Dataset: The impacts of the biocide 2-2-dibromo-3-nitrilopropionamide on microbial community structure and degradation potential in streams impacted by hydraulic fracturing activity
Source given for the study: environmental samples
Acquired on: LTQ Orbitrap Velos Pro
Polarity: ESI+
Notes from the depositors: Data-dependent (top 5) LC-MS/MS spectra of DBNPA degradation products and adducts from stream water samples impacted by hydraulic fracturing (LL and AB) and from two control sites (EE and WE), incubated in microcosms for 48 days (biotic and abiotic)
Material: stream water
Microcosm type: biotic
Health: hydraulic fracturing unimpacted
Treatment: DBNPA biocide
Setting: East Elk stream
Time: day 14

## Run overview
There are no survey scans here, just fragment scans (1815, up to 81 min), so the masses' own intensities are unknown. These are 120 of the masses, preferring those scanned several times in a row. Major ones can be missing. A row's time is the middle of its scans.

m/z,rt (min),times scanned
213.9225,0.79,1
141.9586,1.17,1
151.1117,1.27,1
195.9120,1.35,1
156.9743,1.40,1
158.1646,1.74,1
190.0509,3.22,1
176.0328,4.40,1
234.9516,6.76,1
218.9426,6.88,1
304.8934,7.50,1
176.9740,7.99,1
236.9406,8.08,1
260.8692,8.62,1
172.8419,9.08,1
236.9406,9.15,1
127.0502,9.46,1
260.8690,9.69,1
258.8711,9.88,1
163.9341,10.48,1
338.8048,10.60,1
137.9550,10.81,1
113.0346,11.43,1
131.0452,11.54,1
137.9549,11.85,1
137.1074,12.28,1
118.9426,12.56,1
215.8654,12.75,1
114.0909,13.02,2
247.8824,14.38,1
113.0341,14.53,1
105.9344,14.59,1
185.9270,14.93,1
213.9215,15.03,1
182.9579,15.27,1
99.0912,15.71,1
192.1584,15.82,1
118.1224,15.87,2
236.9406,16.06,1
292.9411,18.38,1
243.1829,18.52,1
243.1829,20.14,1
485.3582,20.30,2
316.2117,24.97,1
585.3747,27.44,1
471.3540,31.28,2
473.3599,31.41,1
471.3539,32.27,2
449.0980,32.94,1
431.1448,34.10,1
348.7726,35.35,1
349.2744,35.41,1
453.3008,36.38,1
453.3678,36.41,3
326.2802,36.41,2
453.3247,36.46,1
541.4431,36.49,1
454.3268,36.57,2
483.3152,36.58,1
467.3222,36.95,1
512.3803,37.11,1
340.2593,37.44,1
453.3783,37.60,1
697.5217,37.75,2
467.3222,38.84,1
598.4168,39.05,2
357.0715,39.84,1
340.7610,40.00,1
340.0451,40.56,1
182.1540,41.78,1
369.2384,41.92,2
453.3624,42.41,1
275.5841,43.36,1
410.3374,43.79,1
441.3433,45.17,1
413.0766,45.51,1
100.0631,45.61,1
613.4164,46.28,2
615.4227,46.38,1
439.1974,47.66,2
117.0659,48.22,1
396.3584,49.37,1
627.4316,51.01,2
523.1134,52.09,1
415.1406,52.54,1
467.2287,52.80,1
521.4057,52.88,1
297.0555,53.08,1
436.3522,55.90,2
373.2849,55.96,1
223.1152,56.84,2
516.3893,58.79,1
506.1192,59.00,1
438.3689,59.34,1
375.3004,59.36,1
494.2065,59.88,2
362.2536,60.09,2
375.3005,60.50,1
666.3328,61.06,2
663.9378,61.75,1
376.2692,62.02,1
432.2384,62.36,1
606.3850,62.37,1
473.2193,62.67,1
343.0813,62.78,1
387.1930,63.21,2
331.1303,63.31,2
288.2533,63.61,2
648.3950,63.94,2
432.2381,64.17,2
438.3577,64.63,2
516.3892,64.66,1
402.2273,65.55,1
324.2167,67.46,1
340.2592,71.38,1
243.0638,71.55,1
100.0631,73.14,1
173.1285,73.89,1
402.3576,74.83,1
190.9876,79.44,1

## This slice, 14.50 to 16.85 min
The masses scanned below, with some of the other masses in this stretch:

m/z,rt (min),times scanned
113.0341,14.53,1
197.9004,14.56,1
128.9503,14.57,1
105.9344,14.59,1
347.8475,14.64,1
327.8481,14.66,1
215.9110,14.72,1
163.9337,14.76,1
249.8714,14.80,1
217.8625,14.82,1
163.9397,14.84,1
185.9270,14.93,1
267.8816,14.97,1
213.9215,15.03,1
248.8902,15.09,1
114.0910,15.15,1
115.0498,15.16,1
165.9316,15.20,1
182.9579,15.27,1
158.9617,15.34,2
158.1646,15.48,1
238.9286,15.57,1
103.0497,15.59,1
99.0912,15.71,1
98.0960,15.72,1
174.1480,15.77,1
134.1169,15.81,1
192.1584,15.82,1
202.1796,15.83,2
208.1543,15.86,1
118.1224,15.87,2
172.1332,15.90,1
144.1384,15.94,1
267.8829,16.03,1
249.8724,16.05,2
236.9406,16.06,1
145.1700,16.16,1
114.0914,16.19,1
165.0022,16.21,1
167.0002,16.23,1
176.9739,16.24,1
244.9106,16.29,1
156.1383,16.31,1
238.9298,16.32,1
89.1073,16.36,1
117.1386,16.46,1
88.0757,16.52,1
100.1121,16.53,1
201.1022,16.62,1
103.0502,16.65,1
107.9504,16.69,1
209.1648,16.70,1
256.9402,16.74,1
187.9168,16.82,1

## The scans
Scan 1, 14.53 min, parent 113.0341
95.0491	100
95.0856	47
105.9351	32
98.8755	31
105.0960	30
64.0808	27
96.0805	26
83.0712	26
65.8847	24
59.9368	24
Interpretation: Ion formula probably C4H5N2O2+. Some main peaks are unassigned, so the spectrum may be mixed.

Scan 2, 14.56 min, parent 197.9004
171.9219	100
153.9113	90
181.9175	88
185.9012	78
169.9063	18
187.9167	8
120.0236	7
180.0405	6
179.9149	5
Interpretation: Reads as inorganic or metal-containing ion. (p = 0.80)

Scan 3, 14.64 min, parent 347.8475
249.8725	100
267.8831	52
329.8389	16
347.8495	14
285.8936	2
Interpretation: Reads as inorganic or metal-containing ion. (p = 0.80)

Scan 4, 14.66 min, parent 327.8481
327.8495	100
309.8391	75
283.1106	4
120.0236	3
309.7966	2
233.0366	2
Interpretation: Reads as inorganic or metal-containing ion. (p = 0.80)

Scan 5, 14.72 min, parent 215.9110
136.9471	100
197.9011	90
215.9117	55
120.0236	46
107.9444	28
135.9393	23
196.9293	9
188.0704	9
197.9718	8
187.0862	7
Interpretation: Reads as inorganic or metal-containing ion. (p = 0.80)

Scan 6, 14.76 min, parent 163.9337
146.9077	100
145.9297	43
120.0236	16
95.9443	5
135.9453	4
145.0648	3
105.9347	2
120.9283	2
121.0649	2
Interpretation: Ion formula probably C3H3BrNO2+. (p = 0.75).
Peak formulas, by exact mass:
- 146.9077: C3BrO2+ (loss of NH3)

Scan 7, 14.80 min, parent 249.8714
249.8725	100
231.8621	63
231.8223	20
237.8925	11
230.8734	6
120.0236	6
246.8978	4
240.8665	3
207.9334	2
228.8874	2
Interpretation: Reads as inorganic or metal-containing ion. (p = 0.80)

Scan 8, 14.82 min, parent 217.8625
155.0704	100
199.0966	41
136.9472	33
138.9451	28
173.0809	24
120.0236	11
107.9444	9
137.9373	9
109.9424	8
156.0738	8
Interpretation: Reads as inorganic or metal-containing ion. (p = 0.80)

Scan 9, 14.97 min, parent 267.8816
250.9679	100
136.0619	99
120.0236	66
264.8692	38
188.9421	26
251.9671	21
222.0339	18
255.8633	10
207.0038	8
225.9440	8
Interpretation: Reads as inorganic or metal-containing ion. (p = 0.80)

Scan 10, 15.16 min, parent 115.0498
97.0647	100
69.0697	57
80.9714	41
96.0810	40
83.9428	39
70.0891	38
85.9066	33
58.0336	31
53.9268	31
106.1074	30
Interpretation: Ion formula probably C4H7N2O2+. Some main peaks are unassigned, so the spectrum may be mixed.

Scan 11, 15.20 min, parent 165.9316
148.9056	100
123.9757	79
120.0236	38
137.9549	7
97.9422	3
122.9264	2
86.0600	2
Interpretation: Ion formula probably C3H5BrNS+. Some main peaks are unassigned, so the spectrum may be mixed.

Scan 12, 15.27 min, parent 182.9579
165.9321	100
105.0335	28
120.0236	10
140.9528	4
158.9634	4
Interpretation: Reads as inorganic or metal-containing ion. (p = 0.80)

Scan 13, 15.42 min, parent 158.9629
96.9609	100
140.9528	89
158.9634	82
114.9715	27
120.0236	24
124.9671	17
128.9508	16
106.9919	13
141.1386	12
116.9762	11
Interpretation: Reads as salt cluster ion. (p = 0.80)

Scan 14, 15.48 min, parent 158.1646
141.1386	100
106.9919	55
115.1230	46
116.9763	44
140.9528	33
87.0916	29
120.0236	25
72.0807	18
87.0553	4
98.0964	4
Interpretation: Ion C8H20N3+, likely [M+H]+ of C8H19N3; structure open. (p = 0.93).
Peak formulas, by exact mass:
- 72.0807: C4H10N+ (loss of C4H10N2)
- 87.0916: C4H11N2+ (loss of C4H9N)
- 98.0964: C6H12N+ (loss of C2H8N2)
- 115.1230: C6H15N2+ (loss of C2H5N)
- 141.1386: C8H17N2+ (loss of NH3)
Possible structures for C8H19N3 [M+H]+ (probability):
- 1,4,7-Triazacycloundecane, C1CCNCCNCCNC1, p=0.09
- N=CCCCNCCCCN (in silico), p=0.05
- none of these, p=0.86

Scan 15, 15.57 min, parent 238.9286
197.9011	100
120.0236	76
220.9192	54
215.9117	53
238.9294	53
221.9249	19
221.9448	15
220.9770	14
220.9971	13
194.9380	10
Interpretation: Reads as inorganic or metal-containing ion. (p = 0.80)

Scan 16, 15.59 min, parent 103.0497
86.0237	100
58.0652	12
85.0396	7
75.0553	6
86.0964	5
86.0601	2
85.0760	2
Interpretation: Ion C3H7N2O2+, likely [M+H]+ of C3H6N2O2; structure open. (p = 0.97).
Peak formulas, by exact mass:
- 75.0553: C2H7N2O+ (loss of CO)
- 85.0396: C3H5N2O+ (loss of H2O)
- 86.0237: C3H4NO2+ (loss of NH3)
Possible structures for C3H6N2O2 [M+H]+ (probability):
- Malonamide, NC(=O)CC(N)=O, p=0.19
- 3-aminooxirane-2-carboxamide, NC(=O)C1OC1N, p=0.04
- 2-formamidoacetamide, NC(=O)CNC=O, p=0.04
- none of these, p=0.73

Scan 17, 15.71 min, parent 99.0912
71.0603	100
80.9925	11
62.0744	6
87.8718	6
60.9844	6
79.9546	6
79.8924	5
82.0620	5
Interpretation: Ion C5H11N2+, likely [M+H]+ of C5H10N2; structure open. (p = 0.84).
Peak formulas, by exact mass:
- 71.0603: C3H7N2+ (loss of C2H4)

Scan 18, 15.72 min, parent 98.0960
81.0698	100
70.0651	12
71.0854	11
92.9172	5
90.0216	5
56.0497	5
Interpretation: The ion is C6H12N+. (p = 0.97).
Peak formulas, by exact mass:
- 56.0497: C3H6N+ (loss of C3H6)
- 70.0651: C4H8N+ (loss of C2H4)
- 71.0854: C5H11+ (loss of HCN)
- 81.0698: C6H9+ (loss of NH3)

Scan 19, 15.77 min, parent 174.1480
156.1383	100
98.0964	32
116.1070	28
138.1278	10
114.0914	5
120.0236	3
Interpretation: Ion C9H20NO2+, likely [M+H]+ of C9H19NO2; structure open. (p = 0.98).
Peak formulas, by exact mass:
- 98.0964: C6H12N+ (loss of C3H8O2)
- 114.0914: C6H12NO+ (loss of C3H8O)
- 116.1070: C6H14NO+ (loss of C3H6O)
- 138.1278: C9H16N+ (loss of 2 H2O)
- 156.1383: C9H18NO+ (loss of H2O)

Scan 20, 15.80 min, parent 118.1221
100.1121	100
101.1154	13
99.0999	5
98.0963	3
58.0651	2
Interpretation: Tentatively N,N-Diethylethanolamine, CCN(CC)CCO or a related isomer (C6H15NO, [M+H]+). (p = 0.56).
Peak formulas, by exact mass:
- 100.1121: C6H14N+ (loss of H2O)
Possible structures for C6H15NO [M+H]+ (probability):
- N,N-Diethylethanolamine, CCN(CC)CCO, p=0.30
- none of these, p=0.70

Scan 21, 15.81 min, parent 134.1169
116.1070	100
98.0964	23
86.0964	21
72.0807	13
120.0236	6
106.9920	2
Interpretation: Ion formula probably C6H16NO2+. The call may need more than this one scan. (p = 0.82).
Peak formulas, by exact mass:
- 72.0807: C4H10N+ (loss of C2H6O2)
- 86.0964: C5H12N+ (loss of CH4O2)
- 98.0964: C6H12N+ (loss of 2 H2O)
- 116.1070: C6H14NO+ (loss of H2O)

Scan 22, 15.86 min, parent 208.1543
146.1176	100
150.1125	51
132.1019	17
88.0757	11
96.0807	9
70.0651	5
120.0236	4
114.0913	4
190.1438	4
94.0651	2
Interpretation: Ion C9H22NO4+, likely [M+H]+ of C9H21NO4; structure open. (p = 0.92).
Peak formulas, by exact mass:
- 70.0651: C4H8N+
- 88.0757: C4H10NO+ (loss of C5H12O3)
- 96.0807: C6H10N+
- 114.0913: C6H12NO+
- 132.1019: C6H14NO2+ (loss of C3H8O2)
- 146.1176: C7H16NO2+ (loss of C2H6O2)
- 150.1125: C6H16NO3+ (loss of C3H6O)

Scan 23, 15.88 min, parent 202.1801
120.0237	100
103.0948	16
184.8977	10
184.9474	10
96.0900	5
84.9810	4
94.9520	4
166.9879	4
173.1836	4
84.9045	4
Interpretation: The ion is C11H24NO2+. Some main peaks are unassigned, so the spectrum may be mixed.

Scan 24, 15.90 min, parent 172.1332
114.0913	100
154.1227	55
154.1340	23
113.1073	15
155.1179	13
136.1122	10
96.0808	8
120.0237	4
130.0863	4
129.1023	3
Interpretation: The ion is C9H18NO2+. (p = 0.99).
Peak formulas, by exact mass:
- 96.0808: C6H10N+ (loss of C3H8O2)
- 114.0913: C6H12NO+ (loss of C3H6O)
- 136.1122: C9H14N+ (loss of 2 H2O)
- 154.1227: C9H16NO+ (loss of H2O)

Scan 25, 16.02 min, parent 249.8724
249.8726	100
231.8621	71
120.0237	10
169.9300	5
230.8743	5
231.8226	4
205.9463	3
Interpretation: Reads as inorganic or metal-containing ion. (p = 0.80)

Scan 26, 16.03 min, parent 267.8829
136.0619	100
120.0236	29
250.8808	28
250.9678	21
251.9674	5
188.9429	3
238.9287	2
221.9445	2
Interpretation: Reads as inorganic or metal-containing ion. (p = 0.80)

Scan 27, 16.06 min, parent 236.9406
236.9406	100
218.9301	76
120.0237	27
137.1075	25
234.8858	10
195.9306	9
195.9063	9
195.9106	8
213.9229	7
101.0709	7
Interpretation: Ion formula probably C6H9Cl4O+.

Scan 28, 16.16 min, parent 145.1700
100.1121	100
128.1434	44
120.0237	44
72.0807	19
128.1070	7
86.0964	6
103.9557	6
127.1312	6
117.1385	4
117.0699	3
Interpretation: Ion C8H21N2+, likely [M+H]+ of C8H20N2; structure open. (p = 0.92). Likely class: Organonitrogen compounds.
Peak formulas, by exact mass:
- 72.0807: C4H10N+ (loss of C4H11N)
- 86.0964: C5H12N+ (loss of C3H9N)
- 100.1121: C6H14N+ (loss of C2H7N)
- 128.1434: C8H18N+ (loss of NH3)
Possible structures for C8H20N2 [M+H]+ (probability):
- N',N'-diethylbutane-1,4-diamine, CCN(CC)CCCCN, p=0.17
- none of these, p=0.83

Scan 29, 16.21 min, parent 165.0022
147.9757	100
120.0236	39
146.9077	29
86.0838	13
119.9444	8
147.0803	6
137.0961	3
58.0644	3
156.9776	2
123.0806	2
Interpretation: Ion formula probably C4H10BrN2+. (p = 0.60).
Peak formulas, by exact mass:
- 119.9444: C2H3BrN+ (loss of C2H7N)
- 147.9757: C4H7BrN+ (loss of NH3)

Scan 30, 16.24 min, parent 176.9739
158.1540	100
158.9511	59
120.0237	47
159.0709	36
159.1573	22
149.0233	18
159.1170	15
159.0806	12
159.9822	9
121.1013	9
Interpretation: No confident match or formula.

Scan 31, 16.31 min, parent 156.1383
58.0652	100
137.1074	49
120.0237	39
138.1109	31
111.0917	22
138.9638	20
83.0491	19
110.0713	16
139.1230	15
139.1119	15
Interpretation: Ion formula probably C9H18NO+. The call may need more than this one scan. Some main peaks are unassigned, so the spectrum may be mixed.

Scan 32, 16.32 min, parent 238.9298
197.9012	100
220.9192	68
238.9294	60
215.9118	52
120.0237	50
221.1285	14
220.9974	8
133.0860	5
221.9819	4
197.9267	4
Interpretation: Reads as inorganic or metal-containing ion. (p = 0.80)

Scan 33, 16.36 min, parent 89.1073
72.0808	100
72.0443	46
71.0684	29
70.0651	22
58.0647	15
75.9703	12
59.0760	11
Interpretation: Ion C4H13N2+, likely [M+H]+ of C4H12N2; structure open. Some main peaks are unassigned, so the spectrum may be mixed.

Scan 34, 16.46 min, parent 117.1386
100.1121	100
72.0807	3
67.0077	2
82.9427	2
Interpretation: Ion C6H17N2+, likely [M+H]+ of C6H16N2; structure open. (p = 0.98). Likely class: Organonitrogen compounds.
Peak formulas, by exact mass:
- 100.1121: C6H14N+ (loss of NH3)
Possible structures for C6H16N2 [M+H]+ (probability):
- 1,6-Hexanediamine, NCCCCCCN, p=0.09
- N'-propylpropane-1,3-diamine, CCCNCCCN, p=0.03
- none of these, p=0.88

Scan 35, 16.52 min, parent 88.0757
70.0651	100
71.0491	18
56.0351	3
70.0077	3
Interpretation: Ion C4H10NO+, likely [M+H]+ of C4H9NO; structure open. (p = 0.93).
Peak formulas, by exact mass:
- 70.0651: C4H8N+ (loss of H2O)
- 71.0491: C4H7O+ (loss of NH3)
Possible structures for C4H9NO [M+H]+ (probability):
- 3-aminobut-3-en-2-ol, C=C(N)C(C)O, p=0.18
- 2-methylazetidin-2-ol, CC1(O)CCN1, p=0.16
- 3-methylazetidin-2-ol, CC1CNC1O, p=0.07
- 2-(1-Aziridinyl)ethanol, OCCN1CC1, p=0.04
- none of these, p=0.55

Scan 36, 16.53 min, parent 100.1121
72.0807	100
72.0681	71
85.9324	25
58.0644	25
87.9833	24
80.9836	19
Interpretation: Ion C6H14N+, likely [M+H]+ of C6H13N; structure open.

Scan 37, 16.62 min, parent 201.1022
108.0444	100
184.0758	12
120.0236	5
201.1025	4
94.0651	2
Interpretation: Tentatively 4,4`-Oxydianiline, Nc1ccc(Oc2ccc(N)cc2)cc1 or a related isomer (C12H12N2O, [M+H]+). (p = 0.63). Likely class: Benzene and substituted derivatives.
Peak formulas, by exact mass:
- 108.0444: C6H6NO+ (loss of C6H7N)
- 184.0758: C12H10NO+ (loss of NH3)
- 201.1025: precursor
Possible structures for C12H12N2O [M+H]+ (probability):
- 4,4`-Oxydianiline, Nc1ccc(Oc2ccc(N)cc2)cc1, p=0.30
- none of these, p=0.70

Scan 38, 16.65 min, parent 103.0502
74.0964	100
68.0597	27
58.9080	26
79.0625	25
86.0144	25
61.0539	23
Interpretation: Ion formula probably C3H7N2O2+. Some main peaks are unassigned, so the spectrum may be mixed.

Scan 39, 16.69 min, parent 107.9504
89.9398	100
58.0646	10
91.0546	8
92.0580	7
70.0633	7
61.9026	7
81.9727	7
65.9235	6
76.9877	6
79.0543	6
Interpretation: Precursor loses H2O to 89.9398.

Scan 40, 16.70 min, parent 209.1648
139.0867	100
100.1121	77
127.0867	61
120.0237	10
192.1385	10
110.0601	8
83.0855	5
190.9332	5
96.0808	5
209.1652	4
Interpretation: Ion C12H21N2O+, likely [M+H]+ of C12H20N2O; structure open. (p = 0.92).
Peak formulas, by exact mass:
- 83.0855: C6H11+ (loss of C6H10N2O)
- 96.0808: C6H10N+ (loss of C6H11NO)
- 100.1121: C6H14N+ (loss of C6H7NO)
- 110.0601: C6H8NO+ (loss of C6H13N)
- 127.0867: C6H11N2O+ (loss of C6H10)
- 139.0867: C7H11N2O+ (loss of C5H10)
- 192.1385: C12H18NO+ (loss of NH3)
- 209.1652: precursor

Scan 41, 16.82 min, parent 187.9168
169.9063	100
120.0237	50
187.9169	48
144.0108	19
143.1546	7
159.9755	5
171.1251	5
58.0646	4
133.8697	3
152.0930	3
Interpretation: Precursor loses H2O to 169.9063.

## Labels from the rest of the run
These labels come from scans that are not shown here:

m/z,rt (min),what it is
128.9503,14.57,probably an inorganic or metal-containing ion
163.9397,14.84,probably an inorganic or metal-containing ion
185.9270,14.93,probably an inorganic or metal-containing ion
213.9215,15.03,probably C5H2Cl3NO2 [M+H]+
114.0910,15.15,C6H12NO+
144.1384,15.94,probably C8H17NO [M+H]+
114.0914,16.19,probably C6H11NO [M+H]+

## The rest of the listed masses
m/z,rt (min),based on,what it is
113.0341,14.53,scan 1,tentatively C4H5N2O2+ (the spectrum may be mixed)
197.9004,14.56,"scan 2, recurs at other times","probably an inorganic or metal-containing ion (perhaps background, or a peak's tail)"
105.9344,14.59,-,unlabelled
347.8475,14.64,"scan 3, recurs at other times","probably an inorganic or metal-containing ion (perhaps background, or a peak's tail)"
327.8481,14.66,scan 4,probably an inorganic or metal-containing ion
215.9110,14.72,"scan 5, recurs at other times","probably an inorganic or metal-containing ion (perhaps background, or a peak's tail)"
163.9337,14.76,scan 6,tentatively C3H3BrNO2+
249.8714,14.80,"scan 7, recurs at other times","probably an inorganic or metal-containing ion (perhaps background, or a peak's tail)"
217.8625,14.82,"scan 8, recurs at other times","probably an inorganic or metal-containing ion (perhaps background, or a peak's tail)"
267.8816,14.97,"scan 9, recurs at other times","probably an inorganic or metal-containing ion (perhaps background, or a peak's tail)"
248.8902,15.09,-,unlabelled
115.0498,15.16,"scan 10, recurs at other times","tentatively C4H7N2O2+ (the spectrum may be mixed) (perhaps background, or a peak's tail)"
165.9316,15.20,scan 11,tentatively C3H5BrNS+ (the spectrum may be mixed)
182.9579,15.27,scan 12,probably an inorganic or metal-containing ion
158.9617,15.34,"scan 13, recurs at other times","probably a salt cluster ion (perhaps background, or a peak's tail)"
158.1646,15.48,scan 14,probably C8H19N3 [M+H]+
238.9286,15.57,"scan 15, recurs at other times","probably an inorganic or metal-containing ion (perhaps background, or a peak's tail)"
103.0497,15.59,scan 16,probably C3H6N2O2 [M+H]+
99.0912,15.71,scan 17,probably C5H10N2 [M+H]+
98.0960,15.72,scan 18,C6H12N+
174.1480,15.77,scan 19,probably C9H19NO2 [M+H]+
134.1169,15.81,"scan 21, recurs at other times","tentatively C6H16NO2+ (perhaps background, or a peak's tail)"
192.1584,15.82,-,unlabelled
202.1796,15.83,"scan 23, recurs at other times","probably C11H24NO2+ (the spectrum may be mixed) (perhaps background, or a peak's tail)"
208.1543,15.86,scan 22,probably C9H21NO4 [M+H]+
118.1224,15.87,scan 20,"tentatively N,N-Diethylethanolamine or an isomer, C6H15NO [M+H]+, usually a lab contaminant"
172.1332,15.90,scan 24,C9H18NO2+
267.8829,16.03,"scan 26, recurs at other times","probably an inorganic or metal-containing ion (perhaps background, or a peak's tail)"
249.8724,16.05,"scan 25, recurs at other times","probably an inorganic or metal-containing ion (perhaps background, or a peak's tail)"
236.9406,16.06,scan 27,tentatively C6H9Cl4O+
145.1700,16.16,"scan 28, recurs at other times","probably C8H20N2 [M+H]+ (perhaps background, or a peak's tail)"
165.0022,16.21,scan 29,tentatively C4H10BrN2+
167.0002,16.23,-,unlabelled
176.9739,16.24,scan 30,unlabelled
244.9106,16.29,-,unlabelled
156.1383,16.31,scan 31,tentatively C9H18NO+ (the spectrum may be mixed)
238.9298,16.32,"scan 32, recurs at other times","probably an inorganic or metal-containing ion (perhaps background, or a peak's tail)"
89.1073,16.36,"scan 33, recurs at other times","probably C4H12N2 [M+H]+ (the spectrum may be mixed) (perhaps background, or a peak's tail)"
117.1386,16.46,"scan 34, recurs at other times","probably C6H16N2 [M+H]+ (perhaps background, or a peak's tail)"
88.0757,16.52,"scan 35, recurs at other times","probably C4H9NO [M+H]+ (perhaps background, or a peak's tail)"
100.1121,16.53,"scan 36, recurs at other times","probably C6H13N [M+H]+ (perhaps background, or a peak's tail)"
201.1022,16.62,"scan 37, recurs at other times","tentatively 4,4`-Oxydianiline or an isomer, C12H12N2O [M+H]+, usually a lab contaminant (perhaps background, or a peak's tail)"
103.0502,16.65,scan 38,tentatively C3H7N2O2+ (the spectrum may be mixed)
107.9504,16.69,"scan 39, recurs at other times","unlabelled (perhaps background, or a peak's tail)"
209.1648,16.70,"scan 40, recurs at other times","probably C12H20N2O [M+H]+ (perhaps background, or a peak's tail)"
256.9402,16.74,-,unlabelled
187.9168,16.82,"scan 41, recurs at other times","unlabelled (perhaps background, or a peak's tail)"